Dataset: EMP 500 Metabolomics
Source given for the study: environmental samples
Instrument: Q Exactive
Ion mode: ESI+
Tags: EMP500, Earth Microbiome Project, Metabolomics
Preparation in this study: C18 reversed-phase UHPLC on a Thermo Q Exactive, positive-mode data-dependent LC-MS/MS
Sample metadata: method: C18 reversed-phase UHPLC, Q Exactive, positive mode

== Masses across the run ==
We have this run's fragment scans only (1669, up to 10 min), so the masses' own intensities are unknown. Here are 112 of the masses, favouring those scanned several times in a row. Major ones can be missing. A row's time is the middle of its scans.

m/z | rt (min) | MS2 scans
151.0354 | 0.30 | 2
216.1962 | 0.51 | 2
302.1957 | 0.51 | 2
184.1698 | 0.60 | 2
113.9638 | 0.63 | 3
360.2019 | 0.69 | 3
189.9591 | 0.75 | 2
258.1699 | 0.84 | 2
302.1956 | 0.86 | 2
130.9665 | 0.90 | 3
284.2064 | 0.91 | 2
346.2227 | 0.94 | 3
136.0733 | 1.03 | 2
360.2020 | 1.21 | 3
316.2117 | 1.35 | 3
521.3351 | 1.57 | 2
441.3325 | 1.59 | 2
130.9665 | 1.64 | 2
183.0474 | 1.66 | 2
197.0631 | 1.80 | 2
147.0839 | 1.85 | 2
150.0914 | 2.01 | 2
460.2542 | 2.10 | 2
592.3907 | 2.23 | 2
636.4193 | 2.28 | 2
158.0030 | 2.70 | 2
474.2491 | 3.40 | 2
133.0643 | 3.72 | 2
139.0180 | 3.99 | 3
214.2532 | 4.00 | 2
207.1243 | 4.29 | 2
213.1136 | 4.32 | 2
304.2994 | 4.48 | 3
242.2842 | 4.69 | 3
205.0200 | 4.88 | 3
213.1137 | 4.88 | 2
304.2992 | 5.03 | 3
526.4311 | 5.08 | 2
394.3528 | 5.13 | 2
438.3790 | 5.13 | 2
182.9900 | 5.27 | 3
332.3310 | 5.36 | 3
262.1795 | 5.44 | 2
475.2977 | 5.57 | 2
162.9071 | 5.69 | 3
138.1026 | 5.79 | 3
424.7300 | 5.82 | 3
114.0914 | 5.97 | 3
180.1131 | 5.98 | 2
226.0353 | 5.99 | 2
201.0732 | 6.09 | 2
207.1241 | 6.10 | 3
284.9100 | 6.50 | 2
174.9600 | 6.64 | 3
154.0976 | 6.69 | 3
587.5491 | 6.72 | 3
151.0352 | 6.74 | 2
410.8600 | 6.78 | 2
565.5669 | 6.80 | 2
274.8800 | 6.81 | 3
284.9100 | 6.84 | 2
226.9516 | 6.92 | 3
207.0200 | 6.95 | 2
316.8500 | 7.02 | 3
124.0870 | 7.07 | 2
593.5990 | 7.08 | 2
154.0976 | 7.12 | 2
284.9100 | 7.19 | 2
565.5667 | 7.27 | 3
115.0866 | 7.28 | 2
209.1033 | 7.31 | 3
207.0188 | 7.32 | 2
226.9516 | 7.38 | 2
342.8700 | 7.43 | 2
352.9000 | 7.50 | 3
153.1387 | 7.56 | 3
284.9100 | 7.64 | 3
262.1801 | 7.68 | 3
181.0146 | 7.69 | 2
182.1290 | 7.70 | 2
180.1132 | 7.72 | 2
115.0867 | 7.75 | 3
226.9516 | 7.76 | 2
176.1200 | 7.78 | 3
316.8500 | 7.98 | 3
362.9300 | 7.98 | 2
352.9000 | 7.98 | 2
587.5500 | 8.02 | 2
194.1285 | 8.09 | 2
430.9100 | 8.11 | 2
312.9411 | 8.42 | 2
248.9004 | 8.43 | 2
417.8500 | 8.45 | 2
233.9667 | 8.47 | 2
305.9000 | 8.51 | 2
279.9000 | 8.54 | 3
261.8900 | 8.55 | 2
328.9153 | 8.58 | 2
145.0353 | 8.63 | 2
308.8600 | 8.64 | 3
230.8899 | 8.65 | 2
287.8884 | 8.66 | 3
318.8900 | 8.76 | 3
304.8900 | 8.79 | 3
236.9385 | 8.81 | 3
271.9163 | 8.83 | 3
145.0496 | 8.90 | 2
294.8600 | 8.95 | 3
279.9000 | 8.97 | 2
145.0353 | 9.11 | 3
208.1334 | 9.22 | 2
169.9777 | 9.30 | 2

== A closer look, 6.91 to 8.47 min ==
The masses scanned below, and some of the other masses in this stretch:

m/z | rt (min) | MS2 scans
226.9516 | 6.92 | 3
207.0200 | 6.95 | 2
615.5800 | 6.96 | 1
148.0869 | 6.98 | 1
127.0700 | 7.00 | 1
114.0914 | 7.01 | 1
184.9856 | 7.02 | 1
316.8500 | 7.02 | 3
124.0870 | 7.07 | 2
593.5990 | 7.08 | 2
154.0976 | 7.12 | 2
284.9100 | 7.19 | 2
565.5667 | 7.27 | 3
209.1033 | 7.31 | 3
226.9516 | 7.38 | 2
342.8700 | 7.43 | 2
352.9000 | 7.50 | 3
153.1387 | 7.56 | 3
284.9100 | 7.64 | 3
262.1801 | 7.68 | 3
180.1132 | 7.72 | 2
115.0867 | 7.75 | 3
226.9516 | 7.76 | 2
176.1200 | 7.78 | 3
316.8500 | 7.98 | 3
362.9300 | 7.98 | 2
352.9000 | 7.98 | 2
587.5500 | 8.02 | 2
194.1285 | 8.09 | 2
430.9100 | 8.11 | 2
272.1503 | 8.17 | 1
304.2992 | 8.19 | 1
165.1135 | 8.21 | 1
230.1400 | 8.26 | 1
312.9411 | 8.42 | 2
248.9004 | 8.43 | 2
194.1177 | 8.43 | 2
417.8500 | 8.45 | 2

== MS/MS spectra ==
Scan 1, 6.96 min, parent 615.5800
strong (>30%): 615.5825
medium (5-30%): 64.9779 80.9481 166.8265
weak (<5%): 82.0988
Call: The ion is C38H76N2NaO2+. Another ion of the same compound would help confirm this.

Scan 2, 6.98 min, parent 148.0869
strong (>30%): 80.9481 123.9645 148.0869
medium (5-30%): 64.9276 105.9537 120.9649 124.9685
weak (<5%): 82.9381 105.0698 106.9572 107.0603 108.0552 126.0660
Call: Tentative composition C8H10N3+. Much of the strong signal is not assigned to this ion.

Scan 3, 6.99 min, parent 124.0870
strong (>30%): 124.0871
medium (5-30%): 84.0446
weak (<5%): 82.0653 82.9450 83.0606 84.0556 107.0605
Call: The ion is C6H10N3+.

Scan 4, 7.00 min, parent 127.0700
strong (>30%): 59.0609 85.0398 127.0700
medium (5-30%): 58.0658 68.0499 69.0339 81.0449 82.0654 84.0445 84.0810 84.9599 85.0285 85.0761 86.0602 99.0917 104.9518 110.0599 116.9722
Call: Formula: undetermined. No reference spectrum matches.

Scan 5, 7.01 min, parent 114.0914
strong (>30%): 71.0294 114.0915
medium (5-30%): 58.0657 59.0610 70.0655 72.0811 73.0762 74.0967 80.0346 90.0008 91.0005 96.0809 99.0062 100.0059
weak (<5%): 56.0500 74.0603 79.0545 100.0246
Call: The ion is C6H12NO+. Much of the strong signal is not assigned to this ion.

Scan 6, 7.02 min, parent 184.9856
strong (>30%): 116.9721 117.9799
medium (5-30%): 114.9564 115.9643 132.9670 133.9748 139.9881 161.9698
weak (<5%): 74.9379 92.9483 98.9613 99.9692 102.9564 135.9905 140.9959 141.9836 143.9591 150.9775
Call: Likely inorganic or metal-containing ion. Estimated probability 0.80.

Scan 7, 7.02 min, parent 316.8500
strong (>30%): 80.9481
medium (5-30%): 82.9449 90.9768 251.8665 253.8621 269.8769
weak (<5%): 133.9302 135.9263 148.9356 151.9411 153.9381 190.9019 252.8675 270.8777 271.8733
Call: Likely inorganic or metal-containing ion. Estimated probability 0.80.

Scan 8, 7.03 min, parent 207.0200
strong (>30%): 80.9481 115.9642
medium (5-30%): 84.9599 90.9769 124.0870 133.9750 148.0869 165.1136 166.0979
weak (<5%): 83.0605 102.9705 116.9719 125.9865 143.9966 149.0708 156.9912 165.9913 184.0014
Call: Formula: undetermined. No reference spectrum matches.

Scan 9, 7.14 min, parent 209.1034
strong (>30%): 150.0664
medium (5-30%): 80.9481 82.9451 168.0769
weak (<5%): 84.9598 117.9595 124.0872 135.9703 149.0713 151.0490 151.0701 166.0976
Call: The ion is C9H13N4O2+. Another ion of the same compound would help confirm this. Estimated probability 0.91.
Fragment ions: 150.0664 C7H8N3O+; 168.0769 C7H10N3O2+

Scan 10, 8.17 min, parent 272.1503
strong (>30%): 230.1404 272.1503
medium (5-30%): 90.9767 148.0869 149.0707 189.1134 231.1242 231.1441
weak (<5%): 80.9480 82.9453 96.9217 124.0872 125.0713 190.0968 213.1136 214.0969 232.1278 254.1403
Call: The ion is C14H18N5O+. Another ion of the same compound would help confirm this. Estimated probability 0.97.
Fragment ions: 124.0872 C6H10N3+; 148.0869 C8H10N3+; 149.0707 C8H9N2O+; 189.1134 C10H13N4+; 190.0968 C10H12N3O+; 213.1136 C12H13N4+; 230.1404 C12H16N5+; 231.1242 C12H15N4O+; 272.1503 C14H18N5O+ (precursor)

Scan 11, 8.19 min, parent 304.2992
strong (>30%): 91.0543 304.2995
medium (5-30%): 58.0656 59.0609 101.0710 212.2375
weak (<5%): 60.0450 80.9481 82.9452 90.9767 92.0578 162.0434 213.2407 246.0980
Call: Benzododecinium, CCCCCCCCCCCC[N+](C)(C)Cc1ccccc1 or a close isomer (C21H38N, [M]+). Estimated probability 0.95. Likely class: Benzene and substituted derivatives.
Fragment ions: 58.0656 C3H8N+; 91.0543 C7H7+; 212.2375 C14H30N+; 304.2995 C21H38N+ (precursor)
Possible structures for C21H38N [M]+ (probability): Benzododecinium, CCCCCCCCCCCC[N+](C)(C)Cc1ccccc1, p=48%; something else, p=52%

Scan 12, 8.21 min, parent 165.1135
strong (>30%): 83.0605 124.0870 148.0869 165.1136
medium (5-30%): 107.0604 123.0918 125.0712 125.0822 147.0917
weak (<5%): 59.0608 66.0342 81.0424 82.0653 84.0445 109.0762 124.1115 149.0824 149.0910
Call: The ion is C8H13N4+. Estimated probability 1.00.
Fragment ions: 59.0608 C2H7N2+; 66.0342 C4H4N+; 83.0605 C4H7N2+; 107.0604 C6H7N2+; 123.0918 C7H11N2+; 124.0870 C6H10N3+; 125.0822 C5H9N4+; 148.0869 C8H10N3+; 149.0824 C7H9N4+; 165.1136 C8H13N4+ (precursor)

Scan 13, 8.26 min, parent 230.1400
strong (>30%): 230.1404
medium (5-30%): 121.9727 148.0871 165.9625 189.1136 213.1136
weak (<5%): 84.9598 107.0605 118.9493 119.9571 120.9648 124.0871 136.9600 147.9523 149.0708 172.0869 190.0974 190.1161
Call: The ion is C12H16N5+. Estimated probability 0.94.
Fragment ions: 107.0605 C6H7N2+; 124.0871 C6H10N3+; 148.0871 C8H10N3+; 172.0869 C10H10N3+; 189.1136 C10H13N4+; 213.1136 C12H13N4+; 230.1404 C12H16N5+ (precursor)

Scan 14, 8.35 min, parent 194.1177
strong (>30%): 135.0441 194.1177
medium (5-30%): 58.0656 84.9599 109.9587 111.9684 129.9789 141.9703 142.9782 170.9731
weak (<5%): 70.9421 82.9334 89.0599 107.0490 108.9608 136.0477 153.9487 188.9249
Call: The ion is C11H16NO2+. Estimated probability 0.99.
Fragment ions: 58.0656 C3H8N+; 107.0490 C7H7O+; 135.0441 C8H7O2+; 194.1177 C11H16NO2+ (precursor)
Possible structures (probability): 4-[2-(methylamino)propyl]benzoic acid, CNC(C)Cc1ccc(C(=O)O)cc1 as [M+H]+, p=6%; 3,4-Methylenedioxy-N-methylamphetamine (MDMA), CNC(C)Cc1ccc2c(c1)OCO2 as [M+H]+, p=6%; (4-carboxyphenyl)methyl-trimethylazanium, C[N+](C)(C)Cc1ccc(C(=O)O)cc1 as [M]+, p=5%; something else, p=83%

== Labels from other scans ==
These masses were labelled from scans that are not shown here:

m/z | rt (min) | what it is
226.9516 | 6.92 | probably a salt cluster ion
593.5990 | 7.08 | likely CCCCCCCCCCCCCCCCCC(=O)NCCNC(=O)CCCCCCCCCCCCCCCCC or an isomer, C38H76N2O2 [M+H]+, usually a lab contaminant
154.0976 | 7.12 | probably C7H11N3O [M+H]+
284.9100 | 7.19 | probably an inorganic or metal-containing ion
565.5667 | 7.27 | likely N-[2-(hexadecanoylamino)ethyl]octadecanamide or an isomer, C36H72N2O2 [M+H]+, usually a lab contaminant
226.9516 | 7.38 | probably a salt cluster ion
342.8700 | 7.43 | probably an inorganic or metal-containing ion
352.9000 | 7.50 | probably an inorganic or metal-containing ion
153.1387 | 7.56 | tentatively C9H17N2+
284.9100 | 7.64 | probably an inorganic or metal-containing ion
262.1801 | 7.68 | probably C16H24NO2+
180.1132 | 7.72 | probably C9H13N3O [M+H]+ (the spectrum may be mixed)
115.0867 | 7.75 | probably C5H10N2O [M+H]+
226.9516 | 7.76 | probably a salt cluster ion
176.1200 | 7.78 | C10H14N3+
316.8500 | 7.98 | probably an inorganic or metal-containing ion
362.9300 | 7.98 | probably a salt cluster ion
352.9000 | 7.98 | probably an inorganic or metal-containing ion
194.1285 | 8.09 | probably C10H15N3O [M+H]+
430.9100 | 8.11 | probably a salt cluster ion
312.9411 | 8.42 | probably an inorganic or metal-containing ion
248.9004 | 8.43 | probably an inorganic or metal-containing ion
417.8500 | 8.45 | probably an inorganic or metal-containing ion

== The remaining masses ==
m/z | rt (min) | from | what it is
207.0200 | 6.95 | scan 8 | not assigned
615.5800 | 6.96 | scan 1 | probably C38H76N2NaO2+
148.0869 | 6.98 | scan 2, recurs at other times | tentatively C8H10N3+ (the spectrum may be mixed) (perhaps background, or a peak's tail)
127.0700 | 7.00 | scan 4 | not assigned
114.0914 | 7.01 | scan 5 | probably C6H12NO+ (the spectrum may be mixed)
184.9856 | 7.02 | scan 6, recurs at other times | probably an inorganic or metal-containing ion (perhaps background, or a peak's tail)
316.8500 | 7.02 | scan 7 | probably an inorganic or metal-containing ion
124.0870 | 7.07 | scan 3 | probably C6H10N3+
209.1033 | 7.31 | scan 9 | probably C9H13N4O2+
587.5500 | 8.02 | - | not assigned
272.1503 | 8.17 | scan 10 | probably C14H18N5O+
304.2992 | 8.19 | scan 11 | Benzododecinium or an isomer, C21H38N [M]+, usually a lab contaminant
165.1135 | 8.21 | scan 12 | C8H13N4+
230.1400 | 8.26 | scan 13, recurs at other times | C12H16N5+ (perhaps background, or a peak's tail)
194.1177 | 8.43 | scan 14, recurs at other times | C11H16NO2+ (perhaps background, or a peak's tail)